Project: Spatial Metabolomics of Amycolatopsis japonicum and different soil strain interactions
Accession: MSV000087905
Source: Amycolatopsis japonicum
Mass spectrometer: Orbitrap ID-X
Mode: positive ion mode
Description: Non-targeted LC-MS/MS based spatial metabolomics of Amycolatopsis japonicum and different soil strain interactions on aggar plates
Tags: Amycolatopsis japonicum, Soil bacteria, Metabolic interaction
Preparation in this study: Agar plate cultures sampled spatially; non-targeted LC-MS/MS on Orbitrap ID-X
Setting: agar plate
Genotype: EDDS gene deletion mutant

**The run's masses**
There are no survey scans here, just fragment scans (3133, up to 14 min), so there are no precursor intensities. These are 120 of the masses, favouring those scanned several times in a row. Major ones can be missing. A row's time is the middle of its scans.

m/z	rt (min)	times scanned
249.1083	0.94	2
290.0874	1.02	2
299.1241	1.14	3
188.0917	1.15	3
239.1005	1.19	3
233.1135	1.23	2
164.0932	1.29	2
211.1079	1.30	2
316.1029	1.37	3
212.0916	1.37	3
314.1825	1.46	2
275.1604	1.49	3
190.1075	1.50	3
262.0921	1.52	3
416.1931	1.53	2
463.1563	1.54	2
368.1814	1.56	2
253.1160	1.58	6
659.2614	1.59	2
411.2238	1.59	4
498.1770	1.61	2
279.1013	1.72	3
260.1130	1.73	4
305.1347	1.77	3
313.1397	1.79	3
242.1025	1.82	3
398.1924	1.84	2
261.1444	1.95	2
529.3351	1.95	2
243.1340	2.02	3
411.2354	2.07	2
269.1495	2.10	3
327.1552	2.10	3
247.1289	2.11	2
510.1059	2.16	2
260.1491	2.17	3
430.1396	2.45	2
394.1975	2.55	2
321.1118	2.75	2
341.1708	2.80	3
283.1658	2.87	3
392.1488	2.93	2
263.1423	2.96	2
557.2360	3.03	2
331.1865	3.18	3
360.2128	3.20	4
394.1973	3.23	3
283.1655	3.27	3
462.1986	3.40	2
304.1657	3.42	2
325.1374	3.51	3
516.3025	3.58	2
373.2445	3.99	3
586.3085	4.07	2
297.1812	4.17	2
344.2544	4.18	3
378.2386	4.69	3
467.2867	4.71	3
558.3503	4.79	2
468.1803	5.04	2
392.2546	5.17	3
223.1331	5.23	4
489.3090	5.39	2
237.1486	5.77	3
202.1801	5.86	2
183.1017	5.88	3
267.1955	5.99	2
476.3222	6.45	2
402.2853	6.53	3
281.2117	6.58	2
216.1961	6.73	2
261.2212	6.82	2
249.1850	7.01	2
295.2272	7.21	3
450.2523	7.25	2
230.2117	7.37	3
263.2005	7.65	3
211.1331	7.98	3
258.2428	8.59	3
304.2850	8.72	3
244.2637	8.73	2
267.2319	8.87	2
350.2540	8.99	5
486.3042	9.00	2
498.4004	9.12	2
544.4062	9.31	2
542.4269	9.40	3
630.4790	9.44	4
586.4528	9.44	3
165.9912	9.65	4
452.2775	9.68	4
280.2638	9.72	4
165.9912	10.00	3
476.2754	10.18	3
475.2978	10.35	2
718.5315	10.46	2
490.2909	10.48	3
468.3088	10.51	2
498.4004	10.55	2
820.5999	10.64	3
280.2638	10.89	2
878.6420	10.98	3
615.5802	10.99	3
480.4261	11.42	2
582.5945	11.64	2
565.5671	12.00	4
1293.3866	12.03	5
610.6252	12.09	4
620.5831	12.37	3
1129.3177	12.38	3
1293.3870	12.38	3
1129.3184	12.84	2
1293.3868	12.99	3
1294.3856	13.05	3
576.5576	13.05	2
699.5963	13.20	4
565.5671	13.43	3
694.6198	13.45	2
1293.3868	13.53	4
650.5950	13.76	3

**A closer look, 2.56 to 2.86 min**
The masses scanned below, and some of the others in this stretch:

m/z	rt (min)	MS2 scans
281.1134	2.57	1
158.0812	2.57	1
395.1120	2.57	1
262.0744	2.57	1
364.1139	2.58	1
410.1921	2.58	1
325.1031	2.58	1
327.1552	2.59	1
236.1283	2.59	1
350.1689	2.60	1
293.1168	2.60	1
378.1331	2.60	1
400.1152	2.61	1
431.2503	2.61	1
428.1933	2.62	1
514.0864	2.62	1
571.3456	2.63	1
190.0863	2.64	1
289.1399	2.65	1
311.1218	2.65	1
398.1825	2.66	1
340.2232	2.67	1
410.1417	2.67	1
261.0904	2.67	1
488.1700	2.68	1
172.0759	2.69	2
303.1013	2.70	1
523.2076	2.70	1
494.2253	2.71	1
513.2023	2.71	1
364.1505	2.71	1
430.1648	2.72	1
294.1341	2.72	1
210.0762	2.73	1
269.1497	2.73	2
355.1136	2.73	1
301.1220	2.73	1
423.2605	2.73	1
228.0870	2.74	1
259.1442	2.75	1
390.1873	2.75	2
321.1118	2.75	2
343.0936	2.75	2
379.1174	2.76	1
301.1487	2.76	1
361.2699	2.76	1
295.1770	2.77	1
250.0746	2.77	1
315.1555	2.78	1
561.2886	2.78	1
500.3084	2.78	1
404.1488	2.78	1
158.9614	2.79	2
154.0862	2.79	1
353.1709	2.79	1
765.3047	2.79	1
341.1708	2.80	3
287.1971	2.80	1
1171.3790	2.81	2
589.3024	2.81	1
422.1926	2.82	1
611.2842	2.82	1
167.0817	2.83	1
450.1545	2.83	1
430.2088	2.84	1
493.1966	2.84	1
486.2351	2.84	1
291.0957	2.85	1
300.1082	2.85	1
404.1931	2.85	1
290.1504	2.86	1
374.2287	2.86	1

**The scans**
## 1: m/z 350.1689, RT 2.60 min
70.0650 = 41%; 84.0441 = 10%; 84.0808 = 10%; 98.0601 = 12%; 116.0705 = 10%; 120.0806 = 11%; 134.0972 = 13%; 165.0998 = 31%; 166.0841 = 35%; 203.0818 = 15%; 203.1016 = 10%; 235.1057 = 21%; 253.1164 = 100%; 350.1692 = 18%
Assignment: C15H25N3NaO5+; most likely C15H25N3O5 as [M+Na]+. No structure assigned.
Fragment ions: 70.0650 C4H8N+; 84.0441 C4H6NO+; 84.0808 C5H10N+; 98.0601 C5H8NO+; 116.0705 C5H10NO2+; 120.0806 C8H10N+; 134.0972 C9H12N+; 165.0998 C7H14N2NaO+; 166.0841 C7H13NNaO2+; 203.1016 C8H15N2O4+; 235.1057 C10H16N2NaO3+; 253.1164 C10H18N2NaO4+; 350.1692 C15H25N3NaO5+ (precursor)
Chance of each structure for C15H25N3O5 [M+Na]+: CC(=O)NCCCCC(NC(C)=O)C(=O)N1CCCC1C(=O)O (in silico) 0.15; not listed 0.85

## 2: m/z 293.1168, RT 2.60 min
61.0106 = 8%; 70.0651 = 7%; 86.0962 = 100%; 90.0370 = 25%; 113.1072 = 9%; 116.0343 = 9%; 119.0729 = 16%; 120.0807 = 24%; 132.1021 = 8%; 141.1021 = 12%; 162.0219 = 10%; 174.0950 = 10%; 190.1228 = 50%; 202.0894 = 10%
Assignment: Tentative composition C11H21N2O5S+. Likely class: Carboxylic acids and derivatives.
Fragment ions: 61.0106 C2H5S+; 70.0651 C4H8N+; 86.0962 C5H12N+; 90.0370 C3H8NS+; 113.1072 C6H13N2+; 116.0343 C4H6NO3+; 119.0729 C8H9N+•; 120.0807 C8H10N+; 132.1021 C6H14NO2+; 141.1021 C7H13N2O+; 162.0219 C5H8NO3S+; 174.0950 C8H16NOS+; 202.0894 C9H16NO2S+

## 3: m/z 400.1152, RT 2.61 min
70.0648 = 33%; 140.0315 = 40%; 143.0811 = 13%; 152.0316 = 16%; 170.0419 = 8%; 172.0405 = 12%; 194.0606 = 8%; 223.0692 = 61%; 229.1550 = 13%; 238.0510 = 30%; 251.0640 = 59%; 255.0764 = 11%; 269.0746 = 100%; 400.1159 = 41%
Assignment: C14H23N3NaO7S+; most likely C14H23N3O7S as [M+Na]+. No structure assigned. Likely class: Carboxylic acids and derivatives. This ion alone may not settle the call.
Fragment ions: 70.0648 C4H8N+; 140.0315 C4H7NNaO3+; 143.0811 C6H11N2O2+; 152.0316 C5H7NNaO3+; 170.0419 C5H9NNaO4+; 172.0405 C5H11NNaO2S+; 223.0692 C8H12N2NaO4+; 229.1550 C11H21N2O3+; 238.0510 C9H13NNaO3S+; 251.0640 C9H12N2NaO5+; 255.0764 C9H16N2NaO3S+; 269.0746 C9H14N2NaO6+; 400.1159 C14H23N3NaO7S+ (precursor)

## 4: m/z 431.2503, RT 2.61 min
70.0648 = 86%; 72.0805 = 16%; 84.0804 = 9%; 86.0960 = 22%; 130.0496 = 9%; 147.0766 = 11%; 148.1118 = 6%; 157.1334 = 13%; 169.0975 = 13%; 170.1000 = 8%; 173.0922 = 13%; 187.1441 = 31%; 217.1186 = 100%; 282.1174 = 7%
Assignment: C19H35N4O7+; most likely C19H34N4O7 as [M+H]+. No structure assigned. Likely class: Polypeptides.
Fragment ions: 70.0648 C4H8N+; 72.0805 C4H10N+; 84.0804 C5H10N+; 86.0960 C5H12N+; 130.0496 C5H8NO3+; 147.0766 C5H11N2O3+; 148.1118 C10H14N+; 157.1334 C8H17N2O+; 169.0975 C8H13N2O2+; 173.0922 C7H13N2O3+; 187.1441 C9H19N2O2+; 217.1186 C9H17N2O4+
Chance of each structure for C19H34N4O7 [M+H]+: CCC(C)C(N)C(=O)NC(C(=O)N1CCCC1C(=O)NC(C(=O)O)C(C)O)C(C)O (in silico) 0.20; not listed 0.80

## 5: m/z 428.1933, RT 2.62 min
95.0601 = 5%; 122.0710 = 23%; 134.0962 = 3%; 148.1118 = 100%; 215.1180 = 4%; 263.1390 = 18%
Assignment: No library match. Ranked ion formulas (unconfirmed): C21H26N5O5+ 0.66. If right, neutral C21H25N5O5, [M+H]+. Assuming C21H26N5O5+: fragment formulas: 263.1390 C14H19N2O3+, 215.1180 C13H15N2O+, 148.1118 C10H14N+, 122.0710 C6H8N3+, 95.0601 C5H7N2+.

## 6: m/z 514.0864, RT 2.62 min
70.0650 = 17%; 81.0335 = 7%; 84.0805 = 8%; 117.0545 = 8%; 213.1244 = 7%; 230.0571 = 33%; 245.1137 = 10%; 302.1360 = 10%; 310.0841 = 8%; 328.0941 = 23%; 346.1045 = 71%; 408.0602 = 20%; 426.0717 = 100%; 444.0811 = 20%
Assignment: C19H21N3O12P+; most likely C19H20N3O12P as [M+H]+. No structure assigned.
Fragment ions: 70.0650 C4H8N+; 81.0335 C5H5O+; 84.0805 C5H10N+; 117.0545 C5H9O3+; 230.0571 C9H13NO4P+; 310.0841 C14H17NO5P+; 426.0717 C18H19O10P+•
Chance of each structure: C=C(OP(=O)(O)OCC(O)C(O)C(O)Cn1c2nc(=O)[nH]c(=O)c-2cc2ccc(O)cc21)C(=O)O as [M+H]+ 0.17; O=C(O)C(O)COP(=O)(O)OCC(O)C(O)C(O)Cn1c2cc(=O)ccc-2cc2c(=O)[nH]c(=O)[nH]c21 as [M+H-H2O]+ 0.07; not listed 0.76

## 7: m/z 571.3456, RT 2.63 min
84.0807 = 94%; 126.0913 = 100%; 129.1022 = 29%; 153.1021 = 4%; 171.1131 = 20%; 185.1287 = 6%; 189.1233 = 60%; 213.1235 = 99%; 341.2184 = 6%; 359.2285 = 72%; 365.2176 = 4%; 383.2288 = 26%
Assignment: C26H47N6O8+; most likely C26H46N6O8 as [M+H]+. No structure assigned.
Fragment ions: 84.0807 C5H10N+; 126.0913 C7H12NO+; 129.1022 C6H13N2O+; 171.1131 C8H15N2O2+; 185.1287 C9H17N2O2+; 189.1233 C8H17N2O3+; 213.1235 C10H17N2O3+; 341.2184 C16H29N4O4+; 359.2285 C16H31N4O5+; 383.2288 C18H31N4O5+
Chance of each structure for C26H46N6O8 [M+H]+: CC(=O)NCCCCC(NC(=O)C(CCCCNC(C)=O)NC(=O)C(CCCCNC(C)=O)NC(C)=O)C(=O)O 0.49; 2,6-bis(2,6-diacetamidohexanoylamino)hexanoic acid, CC(=O)NCCCCC(NC(C)=O)C(=O)NCCCCC(NC(=O)C(CCCCNC(C)=O)NC(C)=O)C(=O)O 0.06; not listed 0.45

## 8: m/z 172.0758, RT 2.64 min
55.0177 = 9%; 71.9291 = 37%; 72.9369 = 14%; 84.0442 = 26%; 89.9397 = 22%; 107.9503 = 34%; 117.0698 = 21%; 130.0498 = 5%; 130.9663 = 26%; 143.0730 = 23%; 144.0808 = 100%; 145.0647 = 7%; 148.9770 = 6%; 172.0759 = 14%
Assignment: Ion formula C11H10NO+; adduct and structure open. A better scan would help confirm this.
Fragment ions: 55.0177 C3H3O+; 84.0442 C4H6NO+; 117.0698 C9H9+; 143.0730 C10H9N+•; 144.0808 C10H10N+; 145.0647 C10H9O+; 172.0759 C11H10NO+ (precursor)
Chance of each structure for C11H9NO [M+H]+: 2-(1H-indol-3-yl)prop-2-enal, C=C(C=O)c1c[nH]c2ccccc12 0.31; not listed 0.69

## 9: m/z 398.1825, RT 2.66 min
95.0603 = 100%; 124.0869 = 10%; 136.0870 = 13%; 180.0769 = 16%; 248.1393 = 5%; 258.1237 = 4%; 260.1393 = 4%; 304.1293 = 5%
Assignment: C20H24N5O4+; most likely C20H23N5O4 as [M+H]+. No structure assigned.
Fragment ions: 95.0603 C5H7N2+; 124.0869 C6H10N3+; 136.0870 C7H10N3+; 180.0769 C8H10N3O2+; 248.1393 C13H18N3O2+; 304.1293 C15H18N3O4+

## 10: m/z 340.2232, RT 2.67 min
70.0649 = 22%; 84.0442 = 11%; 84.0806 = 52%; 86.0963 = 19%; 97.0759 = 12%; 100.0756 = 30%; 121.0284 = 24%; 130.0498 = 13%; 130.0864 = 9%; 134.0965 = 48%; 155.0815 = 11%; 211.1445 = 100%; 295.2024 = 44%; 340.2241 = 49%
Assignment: Tentative composition C17H30N3O4+.
Fragment ions: 70.0649 C4H8N+; 84.0442 C4H6NO+; 84.0806 C5H10N+; 86.0963 C5H12N+; 97.0759 C5H9N2+; 100.0756 C5H10NO+; 121.0284 C7H5O2+; 130.0498 C5H8NO3+; 130.0864 C6H12NO2+; 134.0965 C9H12N+; 155.0815 C7H11N2O2+; 211.1445 C11H19N2O2+; 295.2024 C16H27N2O3+; 340.2241 C17H30N3O4+ (precursor)

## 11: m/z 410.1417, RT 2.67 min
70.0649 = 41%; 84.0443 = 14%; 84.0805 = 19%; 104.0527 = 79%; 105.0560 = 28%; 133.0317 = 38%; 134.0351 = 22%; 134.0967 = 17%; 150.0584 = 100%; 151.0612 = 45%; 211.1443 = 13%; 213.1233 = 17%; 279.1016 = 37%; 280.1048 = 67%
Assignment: Tentative composition C15H28N3O6S2+.
Fragment ions: 70.0649 C4H8N+; 84.0443 C4H6NO+; 84.0805 C5H10N+; 104.0527 C4H10NS+; 133.0317 C5H9O2S+; 134.0351 C6H4N3O+; 134.0967 C9H12N+; 150.0584 C5H12NO2S+; 211.1443 C11H19N2O2+; 213.1233 C10H17N2O3+; 279.1016 C10H19N2O5S+; 280.1048 C14H20N2S2+•
Chance of each structure for C15H27N3O6S2 [M+H]+: CSCCC(NC(=O)C(CCSC)NC(=O)CCC(N)C(=O)O)C(=O)O (in silico) 0.08; Met-Glu-Met, CSCCC(N)C(=O)NC(CCC(=O)O)C(=O)NC(CCSC)C(=O)O 0.08; Glu-Met-Met, CSCCC(NC(=O)C(CCSC)NC(=O)C(N)CCC(=O)O)C(=O)O 0.03; not listed 0.81

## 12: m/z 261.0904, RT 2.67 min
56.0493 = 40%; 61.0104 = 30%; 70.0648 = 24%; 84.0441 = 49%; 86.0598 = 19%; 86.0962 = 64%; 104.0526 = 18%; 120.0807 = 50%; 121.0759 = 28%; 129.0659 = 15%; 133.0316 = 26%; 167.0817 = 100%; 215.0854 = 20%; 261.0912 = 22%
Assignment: C10H17N2O4S+; most likely C10H16N2O4S as [M+H]+. No structure assigned. Likely class: Carboxylic acids and derivatives.
Fragment ions: 56.0493 C3H6N+; 61.0104 C2H5S+; 70.0648 C4H8N+; 84.0441 C4H6NO+; 86.0598 C4H8NO+; 86.0962 C5H12N+; 104.0526 C4H10NS+; 120.0807 C8H10N+; 121.0759 C7H9N2+; 129.0659 C5H9N2O2+; 133.0316 C5H9O2S+; 167.0817 C8H11N2O2+; 215.0854 C9H15N2O2S+; 261.0912 C10H17N2O4S+ (precursor)

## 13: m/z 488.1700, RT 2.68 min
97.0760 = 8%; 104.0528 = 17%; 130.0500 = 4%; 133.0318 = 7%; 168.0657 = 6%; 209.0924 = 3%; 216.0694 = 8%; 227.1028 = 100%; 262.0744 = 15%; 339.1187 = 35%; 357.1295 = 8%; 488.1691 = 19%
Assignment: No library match. Ranked ion formulas (unconfirmed): C20H30N3O9S+ 0.54. Assuming C20H30N3O9S+: assigned ions: 357.1295 C15H21N2O8+, 339.1187 C15H19N2O7+, 262.0744 C10H16NO5S+, 227.1028 C10H15N2O4+, 216.0694 C9H14NO3S+, 168.0657 C8H10NO3+, 133.0318 C5H9O2S+, 130.0500 C5H8NO3+, 104.0528 C4H10NS+, 97.0760 C5H9N2+.

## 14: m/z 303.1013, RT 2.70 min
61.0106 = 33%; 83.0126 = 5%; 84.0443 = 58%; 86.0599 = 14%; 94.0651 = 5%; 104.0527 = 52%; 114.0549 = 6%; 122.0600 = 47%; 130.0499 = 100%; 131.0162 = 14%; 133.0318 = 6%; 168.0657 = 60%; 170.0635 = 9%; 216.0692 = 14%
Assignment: Ion formula C12H19N2O5S+; adduct and structure open. Likely class: Carboxylic acids and derivatives.
Fragment ions: 61.0106 C2H5S+; 83.0126 C4H3O2+; 84.0443 C4H6NO+; 86.0599 C4H8NO+; 94.0651 C6H8N+; 104.0527 C4H10NS+; 114.0549 C5H8NO2+; 122.0600 C7H8NO+; 130.0499 C5H8NO3+; 131.0162 C5H7O2S+; 133.0318 C5H9O2S+; 168.0657 C8H10NO3+; 170.0635 C8H12NOS+; 216.0692 C9H14NO3S+

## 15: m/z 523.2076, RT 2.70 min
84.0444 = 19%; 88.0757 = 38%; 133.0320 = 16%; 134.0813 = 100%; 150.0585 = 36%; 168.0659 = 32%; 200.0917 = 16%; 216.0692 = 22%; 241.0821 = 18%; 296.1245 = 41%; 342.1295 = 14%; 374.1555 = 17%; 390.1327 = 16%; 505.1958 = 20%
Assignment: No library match. Ranked ion formulas (unconfirmed): C20H35N4O10S+ 0.34. Neutral losses: H2O to 505.1958. Small ions: 168.0659 C8H10NO3+, 134.0813 C5H12NO3+, 88.0757 C4H10NO+, 84.0444 C4H6NO+. Commonly read as 84.0444 (glutamate or glutamine fragment), though other structures fit.

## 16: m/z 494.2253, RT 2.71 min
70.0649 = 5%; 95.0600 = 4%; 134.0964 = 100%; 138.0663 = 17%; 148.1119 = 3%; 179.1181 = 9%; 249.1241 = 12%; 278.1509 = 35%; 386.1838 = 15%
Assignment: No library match. Formula: undetermined. Small ions: 138.0663 C6H8N3O+, 134.0964 C9H12N+.

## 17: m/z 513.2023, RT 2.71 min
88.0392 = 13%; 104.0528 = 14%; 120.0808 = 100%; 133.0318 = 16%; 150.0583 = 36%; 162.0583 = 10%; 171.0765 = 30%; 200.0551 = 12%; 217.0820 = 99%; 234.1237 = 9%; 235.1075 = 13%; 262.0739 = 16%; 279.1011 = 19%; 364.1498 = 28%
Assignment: C22H33N4O8S+; most likely C22H32N4O8S as [M+H]+. No structure assigned. Likely class: Carboxylic acids and derivatives.
Fragment ions: 88.0392 C3H6NO2+; 104.0528 C4H10NS+; 120.0808 C8H10N+; 133.0318 C5H9O2S+; 150.0583 C5H12NO2S+; 162.0583 C6H12NO2S+; 171.0765 C7H11N2O3+; 200.0551 C8H10NO5+; 217.0820 C8H13N2O5+; 234.1237 C12H16N3O2+; 235.1075 C12H15N2O3+; 262.0739 C10H16NO5S+; 364.1498 C17H22N3O6+
Chance of each structure for C22H32N4O8S [M+H]+: CSCCC(NC(=O)CCC(NCC(NC(=O)C(N)Cc1ccccc1)C(=O)O)C(=O)O)C(=O)O (in silico) 0.09; CSCCC(NC(=O)CCC(NC(=O)C(CO)NC(=O)C(N)Cc1ccccc1)C(=O)O)C(=O)O (in silico) 0.03; not listed 0.88

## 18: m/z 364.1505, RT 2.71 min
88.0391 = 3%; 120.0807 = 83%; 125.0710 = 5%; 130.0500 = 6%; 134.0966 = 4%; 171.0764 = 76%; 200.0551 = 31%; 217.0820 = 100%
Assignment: C17H22N3O6+; most likely C17H21N3O6 as [M+H]+. No structure assigned. Likely class: Carboxylic acids and derivatives.
Fragment ions: 120.0807 C8H10N+; 125.0710 C6H9N2O+; 130.0500 C5H8NO3+; 171.0764 C7H11N2O3+; 200.0551 C8H10NO5+; 217.0820 C8H13N2O5+
Chance of each structure for C17H21N3O6 [M+H]+: COC(=O)C=CC(=O)NCC(NC(=O)C(N)Cc1ccccc1)C(=O)O 0.12; NC(Cc1ccccc1)C(=O)NC(CN1C(=O)CCC1C(=O)O)C(=O)O (in silico) 0.03; C=C(NC(=O)C(N)Cc1ccccc1)C(=O)NC(CCC(=O)O)C(=O)O (in silico) 0.03; not listed 0.82

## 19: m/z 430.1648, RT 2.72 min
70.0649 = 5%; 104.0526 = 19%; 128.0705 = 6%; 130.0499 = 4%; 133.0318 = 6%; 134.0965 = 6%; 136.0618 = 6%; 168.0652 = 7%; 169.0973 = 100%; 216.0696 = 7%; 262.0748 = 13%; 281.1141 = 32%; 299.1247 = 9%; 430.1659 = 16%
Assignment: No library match. Formula: undetermined. Small ions: 169.0973 C8H13N2O2+, 168.0652 C8H10NO3+, 136.0618 C5H6N5+, 134.0965 C9H12N+, 128.0705 C6H10NO2+, 70.0649 C4H8N+.

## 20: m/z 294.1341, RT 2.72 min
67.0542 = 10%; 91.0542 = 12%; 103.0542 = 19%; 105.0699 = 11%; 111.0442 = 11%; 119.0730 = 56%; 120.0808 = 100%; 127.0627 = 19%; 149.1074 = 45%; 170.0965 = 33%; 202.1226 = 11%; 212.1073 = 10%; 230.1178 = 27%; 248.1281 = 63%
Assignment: C15H20NO5+; most likely C15H19NO5 as [M+H]+. No structure assigned. A better scan would help confirm this.
Fragment ions: 67.0542 C5H7+; 91.0542 C7H7+; 103.0542 C8H7+; 105.0699 C8H9+; 111.0442 C6H7O2+; 119.0730 C8H9N+•; 120.0808 C8H10N+; 170.0965 C12H12N+; 202.1226 C13H16NO+; 212.1073 C14H14NO+; 230.1178 C14H16NO2+; 248.1281 C14H18NO3+

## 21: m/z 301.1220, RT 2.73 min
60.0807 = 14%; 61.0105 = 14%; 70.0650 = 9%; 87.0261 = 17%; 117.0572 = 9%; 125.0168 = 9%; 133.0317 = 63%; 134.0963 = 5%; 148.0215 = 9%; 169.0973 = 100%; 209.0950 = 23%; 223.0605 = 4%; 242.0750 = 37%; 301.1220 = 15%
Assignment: Ion formula C13H21N2O4S+; adduct and structure open.
Fragment ions: 60.0807 C3H10N+; 61.0105 C2H5S+; 70.0650 C4H8N+; 87.0261 C4H7S+; 125.0168 C5H5N2S+; 133.0317 C5H9O2S+; 134.0963 C9H12N+; 148.0215 C8H6NS+; 169.0973 C8H13N2O2+; 209.0950 C7H17N2O3S+; 301.1220 C13H21N2O4S+ (precursor)

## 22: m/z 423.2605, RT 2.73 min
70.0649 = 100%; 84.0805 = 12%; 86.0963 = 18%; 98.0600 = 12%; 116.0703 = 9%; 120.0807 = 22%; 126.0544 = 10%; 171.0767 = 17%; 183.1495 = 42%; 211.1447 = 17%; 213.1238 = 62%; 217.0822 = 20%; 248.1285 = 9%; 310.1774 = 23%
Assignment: C21H35N4O5+; most likely C21H34N4O5 as [M+H]+. No structure assigned. Likely class: Polypeptides.
Fragment ions: 70.0649 C4H8N+; 84.0805 C5H10N+; 86.0963 C5H12N+; 98.0600 C5H8NO+; 116.0703 C5H10NO2+; 120.0807 C8H10N+; 126.0544 C6H8NO2+; 171.0767 C7H11N2O3+; 183.1495 C10H19N2O+; 211.1447 C11H19N2O2+; 213.1238 C10H17N2O3+; 217.0822 C8H13N2O5+; 248.1285 C14H18NO3+
Chance of each structure for C21H34N4O5 [M+H]+: CC(C)CC(N)C(=O)N1CCCC1C(=O)N1CCCC1C(=O)N1CCCC1C(=O)O (in silico) 0.12; CCC(C)C(N)C(=O)N1CCCC1C(=O)N1CCCC1C(=O)N1CCCC1C(=O)O (in silico) 0.09; not listed 0.79

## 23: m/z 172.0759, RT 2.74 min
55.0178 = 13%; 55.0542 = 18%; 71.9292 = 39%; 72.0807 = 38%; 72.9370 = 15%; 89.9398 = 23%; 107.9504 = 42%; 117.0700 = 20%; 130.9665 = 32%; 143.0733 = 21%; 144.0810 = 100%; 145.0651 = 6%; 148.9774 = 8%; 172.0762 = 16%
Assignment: Ion formula C11H10NO+; adduct and structure open. A better scan would help confirm this.

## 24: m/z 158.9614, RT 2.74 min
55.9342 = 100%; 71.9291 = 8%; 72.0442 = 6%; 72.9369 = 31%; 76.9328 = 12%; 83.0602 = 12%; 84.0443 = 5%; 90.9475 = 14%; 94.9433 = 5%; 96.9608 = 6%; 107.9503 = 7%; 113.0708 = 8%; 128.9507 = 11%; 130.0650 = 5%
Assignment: Likely salt cluster ion.

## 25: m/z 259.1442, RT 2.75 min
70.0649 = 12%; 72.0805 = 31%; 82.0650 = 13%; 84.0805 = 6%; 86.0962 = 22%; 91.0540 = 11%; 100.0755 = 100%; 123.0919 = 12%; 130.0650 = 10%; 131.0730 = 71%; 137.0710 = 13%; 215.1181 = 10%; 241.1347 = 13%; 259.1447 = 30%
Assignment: Ion formula C15H19N2O2+; adduct and structure open.
Fragment ions: 70.0649 C4H8N+; 72.0805 C4H10N+; 82.0650 C5H8N+; 84.0805 C5H10N+; 86.0962 C5H12N+; 91.0540 C7H7+; 100.0755 C5H10NO+; 123.0919 C7H11N2+; 130.0650 C9H8N+; 131.0730 C9H9N+•; 137.0710 C7H9N2O+; 215.1181 C13H15N2O+; 259.1447 C15H19N2O2+ (precursor)

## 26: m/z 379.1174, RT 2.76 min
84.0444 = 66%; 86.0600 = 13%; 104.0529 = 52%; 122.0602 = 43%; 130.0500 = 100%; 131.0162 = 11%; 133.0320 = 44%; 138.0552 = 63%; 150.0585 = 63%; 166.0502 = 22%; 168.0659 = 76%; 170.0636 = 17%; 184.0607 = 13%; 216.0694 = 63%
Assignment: C14H23N2O8S+; most likely C14H22N2O8S as [M+H]+. No structure assigned. Likely class: Carboxylic acids and derivatives.
Fragment ions: 84.0444 C4H6NO+; 86.0600 C4H8NO+; 104.0529 C4H10NS+; 122.0602 C7H8NO+; 130.0500 C5H8NO3+; 131.0162 C5H7O2S+; 133.0320 C5H9O2S+; 138.0552 C7H8NO2+; 150.0585 C5H12NO2S+; 166.0502 C8H8NO3+; 168.0659 C8H10NO3+; 170.0636 C8H12NOS+; 184.0607 C8H10NO4+; 216.0694 C9H14NO3S+
Chance of each structure for C14H22N2O8S [M+H]+: CSCCC(NC(=O)CCC(NC(=O)CCC(=O)O)C(=O)O)C(=O)O (in silico) 0.21; not listed 0.79

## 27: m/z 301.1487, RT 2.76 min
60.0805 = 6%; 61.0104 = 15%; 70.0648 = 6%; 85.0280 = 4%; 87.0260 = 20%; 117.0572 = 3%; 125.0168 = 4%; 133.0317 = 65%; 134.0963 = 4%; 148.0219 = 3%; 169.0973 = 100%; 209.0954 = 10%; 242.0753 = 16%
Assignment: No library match. Formula: undetermined. Neutral losses: C3H9N to 242.0753. Small ions: 70.0648 C4H8N+, 60.0805 C3H10N+.

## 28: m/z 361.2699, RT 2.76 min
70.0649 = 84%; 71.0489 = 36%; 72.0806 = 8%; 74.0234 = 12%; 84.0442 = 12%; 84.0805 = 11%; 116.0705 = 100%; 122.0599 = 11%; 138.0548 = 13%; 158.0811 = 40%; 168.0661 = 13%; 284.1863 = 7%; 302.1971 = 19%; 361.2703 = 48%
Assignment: Tentative composition C18H37N2O5+.
Fragment ions: 70.0649 C4H8N+; 71.0489 C4H7O+; 72.0806 C4H10N+; 74.0234 C2H4NO2+; 84.0442 C4H6NO+; 84.0805 C5H10N+; 116.0705 C5H10NO2+; 122.0599 C7H8NO+; 138.0548 C7H8NO2+; 158.0811 C7H12NO3+; 168.0661 C8H10NO3+; 284.1863 C15H26NO4+; 302.1971 C15H28NO5+; 361.2703 C18H37N2O5+ (precursor)

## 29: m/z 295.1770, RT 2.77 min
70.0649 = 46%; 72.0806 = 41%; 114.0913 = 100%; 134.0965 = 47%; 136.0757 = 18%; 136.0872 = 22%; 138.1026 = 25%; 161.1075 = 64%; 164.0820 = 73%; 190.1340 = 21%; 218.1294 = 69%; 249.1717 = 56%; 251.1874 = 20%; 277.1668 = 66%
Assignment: Ion formula C14H23N4O3+; adduct and structure open.
Fragment ions: 70.0649 C4H8N+; 72.0806 C4H10N+; 114.0913 C6H12NO+; 134.0965 C9H12N+; 136.0757 C8H10NO+; 136.0872 C7H10N3+; 138.1026 C7H12N3+; 161.1075 C10H13N2+; 164.0820 C8H10N3O+; 190.1340 C11H16N3+; 218.1294 C12H16N3O+; 249.1717 C13H21N4O+; 251.1874 C13H23N4O+

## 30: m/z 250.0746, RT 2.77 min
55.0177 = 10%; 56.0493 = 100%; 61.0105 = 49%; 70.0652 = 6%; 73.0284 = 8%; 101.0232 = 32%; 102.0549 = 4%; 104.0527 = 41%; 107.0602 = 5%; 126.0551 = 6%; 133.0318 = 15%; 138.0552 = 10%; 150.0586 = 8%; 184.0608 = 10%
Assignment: Likely N-succinyl methionine, CSCCC(NC(=O)CCC(=O)O)C(=O)O (C9H15NO5S, [M+H]+). Likely class: Carboxylic acids and derivatives.
Fragment ions: 55.0177 C3H3O+; 56.0493 C3H6N+; 61.0105 C2H5S+; 70.0652 C4H8N+; 73.0284 C3H5O2+; 101.0232 C4H5O3+ from *C(=O)CCC(=O)O; 102.0549 C4H8NO2+; 104.0527 C4H10NS+; 126.0551 C6H8NO2+; 133.0318 C5H9O2S+ from *C(CCSC)C(=O)O; 138.0552 C7H8NO2+; 150.0586 C5H12NO2S+ from *NC(CCSC)C(=O)O; 184.0608 C8H10NO4+
Chance of each structure for C9H15NO5S [M+H]+: N-succinyl methionine, CSCCC(NC(=O)CCC(=O)O)C(=O)O 0.73; not listed 0.27

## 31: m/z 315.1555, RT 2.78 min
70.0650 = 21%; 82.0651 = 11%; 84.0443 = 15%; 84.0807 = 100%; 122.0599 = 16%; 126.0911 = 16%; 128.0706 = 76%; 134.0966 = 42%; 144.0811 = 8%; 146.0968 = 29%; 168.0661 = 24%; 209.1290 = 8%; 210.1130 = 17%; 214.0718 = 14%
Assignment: Ion formula C14H23N2O6+; adduct and structure open. Likely class: Carboxylic acids and derivatives.
Fragment ions: 70.0650 C4H8N+; 82.0651 C5H8N+; 84.0443 C4H6NO+; 84.0807 C5H10N+; 122.0599 C7H8NO+; 126.0911 C7H12NO+; 128.0706 C6H10NO2+; 134.0966 C9H12N+; 144.0811 C10H10N+; 146.0968 C10H12N+; 168.0661 C8H10NO3+; 209.1290 C11H17N2O2+; 210.1130 C11H16NO3+; 214.0718 C9H12NO5+

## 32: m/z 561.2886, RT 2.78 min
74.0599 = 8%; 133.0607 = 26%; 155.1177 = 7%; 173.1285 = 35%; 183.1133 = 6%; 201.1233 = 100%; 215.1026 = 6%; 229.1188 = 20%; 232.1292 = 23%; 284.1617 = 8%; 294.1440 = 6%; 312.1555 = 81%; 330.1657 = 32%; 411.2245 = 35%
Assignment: Tentative composition C23H41N6O10+.
Fragment ions: 74.0599 C3H8NO+; 133.0607 C4H9N2O3+; 155.1177 C8H15N2O+; 173.1285 C8H17N2O2+; 183.1133 C9H15N2O2+; 201.1233 C9H17N2O3+; 215.1026 C9H15N2O4+; 232.1292 C9H18N3O4+; 294.1440 C14H20N3O4+; 312.1555 C14H22N3O5+; 330.1657 C14H24N3O6+; 411.2245 C19H31N4O6+

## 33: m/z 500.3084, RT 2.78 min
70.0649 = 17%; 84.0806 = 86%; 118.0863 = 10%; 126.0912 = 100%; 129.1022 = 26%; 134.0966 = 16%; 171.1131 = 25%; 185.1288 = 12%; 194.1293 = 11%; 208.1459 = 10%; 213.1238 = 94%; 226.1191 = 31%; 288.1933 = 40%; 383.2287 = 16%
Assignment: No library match. Ranked ion formulas (unconfirmed): C23H42N5O7+ 0.10. Small ions: 171.1131 C8H15N2O2+, 134.0966 C9H12N+, 129.1022 C6H13N2O+, 126.0912 C7H12NO+, 118.0863 C5H12NO2+, 84.0806 C5H10N+, 70.0649 C4H8N+. Commonly read as 84.0806 (lysine or pipecolate immonium), 70.0649 (proline immonium), though other structures fit.

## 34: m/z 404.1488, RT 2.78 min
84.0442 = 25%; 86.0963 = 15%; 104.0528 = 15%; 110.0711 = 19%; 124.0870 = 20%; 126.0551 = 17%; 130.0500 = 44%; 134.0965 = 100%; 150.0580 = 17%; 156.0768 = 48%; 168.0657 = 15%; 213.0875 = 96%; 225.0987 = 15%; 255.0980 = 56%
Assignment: Ion formula C16H26N3O7S+; adduct and structure open. This ion alone may not settle the call.
Fragment ions: 84.0442 C4H6NO+; 86.0963 C5H12N+; 104.0528 C4H10NS+; 110.0711 C5H8N3+; 124.0870 C6H10N3+; 126.0551 C6H8NO2+; 130.0500 C5H8NO3+; 134.0965 C9H12N+; 150.0580 C5H12NO2S+; 156.0768 C6H10N3O2+; 168.0657 C8H10NO3+; 213.0875 C9H13N2O4+; 225.0987 C11H15NO4+•; 255.0980 C11H15N2O5+

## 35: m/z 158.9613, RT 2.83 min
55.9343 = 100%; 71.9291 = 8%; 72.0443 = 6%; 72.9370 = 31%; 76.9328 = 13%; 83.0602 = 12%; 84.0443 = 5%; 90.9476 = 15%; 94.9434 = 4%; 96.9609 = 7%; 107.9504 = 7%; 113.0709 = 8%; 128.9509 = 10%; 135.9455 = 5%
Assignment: Likely salt cluster ion.

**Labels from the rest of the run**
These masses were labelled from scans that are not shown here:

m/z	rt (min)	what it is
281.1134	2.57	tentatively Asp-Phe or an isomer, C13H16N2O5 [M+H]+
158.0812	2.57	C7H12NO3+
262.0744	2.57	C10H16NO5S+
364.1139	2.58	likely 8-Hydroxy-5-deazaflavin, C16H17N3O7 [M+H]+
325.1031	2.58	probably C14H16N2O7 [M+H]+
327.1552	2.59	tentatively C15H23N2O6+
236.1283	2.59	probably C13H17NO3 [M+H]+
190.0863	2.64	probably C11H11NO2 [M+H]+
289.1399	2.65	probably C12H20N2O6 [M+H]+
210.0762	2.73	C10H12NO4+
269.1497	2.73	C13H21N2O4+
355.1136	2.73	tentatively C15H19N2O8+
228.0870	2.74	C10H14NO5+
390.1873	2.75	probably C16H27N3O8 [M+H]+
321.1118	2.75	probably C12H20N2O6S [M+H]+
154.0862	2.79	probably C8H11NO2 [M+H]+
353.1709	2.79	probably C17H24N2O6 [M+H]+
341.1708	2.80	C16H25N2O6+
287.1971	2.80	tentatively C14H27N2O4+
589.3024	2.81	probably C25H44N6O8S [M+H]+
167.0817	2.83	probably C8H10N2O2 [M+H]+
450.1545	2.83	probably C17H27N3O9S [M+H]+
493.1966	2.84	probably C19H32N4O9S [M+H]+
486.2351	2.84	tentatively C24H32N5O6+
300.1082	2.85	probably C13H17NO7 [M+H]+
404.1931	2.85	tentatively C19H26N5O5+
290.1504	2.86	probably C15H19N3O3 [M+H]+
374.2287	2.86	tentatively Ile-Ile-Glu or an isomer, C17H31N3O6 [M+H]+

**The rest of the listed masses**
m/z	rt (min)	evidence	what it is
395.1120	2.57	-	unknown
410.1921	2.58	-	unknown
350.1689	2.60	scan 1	probably C15H25N3O5 [M+Na]+
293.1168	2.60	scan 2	tentatively C11H21N2O5S+
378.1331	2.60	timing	probably [M+H]+ of the molecule that gives 400.1152 (C14H23N3O7S)
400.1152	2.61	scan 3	probably C14H23N3O7S [M+Na]+
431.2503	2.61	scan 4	probably C19H34N4O7 [M+H]+
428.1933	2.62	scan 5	unknown
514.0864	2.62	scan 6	probably C19H20N3O12P [M+H]+
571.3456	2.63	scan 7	probably C26H46N6O8 [M+H]+
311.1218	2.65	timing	probably [M+Na]+ of the molecule that gives 289.1399 (C12H20N2O6)
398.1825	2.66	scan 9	probably C20H23N5O4 [M+H]+
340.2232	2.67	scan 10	tentatively C17H30N3O4+
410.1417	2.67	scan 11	tentatively C15H28N3O6S2+
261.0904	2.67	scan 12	probably C10H16N2O4S [M+H]+
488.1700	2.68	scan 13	unknown
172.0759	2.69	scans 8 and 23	probably C11H10NO+
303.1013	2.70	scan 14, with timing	probably [M+H-H2O]+ of the molecule that gives 321.1118 (C12H20N2O6S)
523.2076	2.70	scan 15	unknown
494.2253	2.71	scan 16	unknown
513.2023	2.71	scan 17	probably C22H32N4O8S [M+H]+
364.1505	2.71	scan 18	probably C17H21N3O6 [M+H]+
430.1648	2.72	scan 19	unknown
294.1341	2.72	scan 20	probably C15H19NO5 [M+H]+
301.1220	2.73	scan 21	C13H21N2O4S+
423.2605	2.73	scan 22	probably C21H34N4O5 [M+H]+
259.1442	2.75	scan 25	C15H19N2O2+
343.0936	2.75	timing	probably [M+Na]+ of the molecule that gives 321.1118 (C12H20N2O6S)
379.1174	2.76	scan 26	probably C14H22N2O8S [M+H]+
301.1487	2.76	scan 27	unknown
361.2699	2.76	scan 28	tentatively C18H37N2O5+
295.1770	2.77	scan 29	C14H23N4O3+
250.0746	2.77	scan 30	likely N-succinyl methionine, C9H15NO5S [M+H]+
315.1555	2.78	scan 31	C14H23N2O6+
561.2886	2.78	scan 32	tentatively C23H41N6O10+
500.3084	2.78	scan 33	unknown
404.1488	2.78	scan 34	probably C16H26N3O7S+
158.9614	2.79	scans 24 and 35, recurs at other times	probably a salt cluster ion (perhaps background, or a peak's tail)
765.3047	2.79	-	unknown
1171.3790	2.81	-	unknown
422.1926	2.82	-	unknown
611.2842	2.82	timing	probably [M+Na]+ of the molecule that gives 589.3024 (C25H44N6O8S)
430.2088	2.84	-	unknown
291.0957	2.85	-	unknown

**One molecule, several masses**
- At 2.61 min, 2 masses probably come from one molecule, C14H23N3O7S: 400.1152 [M+Na]+ and 378.1331 [M+H]+.
- At 2.65 min, 2 masses probably come from one molecule, C12H20N2O6: 289.1399 [M+H]+ and 311.1218 [M+Na]+.
- At 2.75 min, 3 masses probably come from one molecule, C12H20N2O6S: 321.1118 [M+H]+, 343.0936 [M+Na]+ and 303.1013 [M+H-H2O]+.
- At 2.81 min, 2 masses probably come from one molecule, C25H44N6O8S: 589.3024 [M+H]+ and 611.2842 [M+Na]+.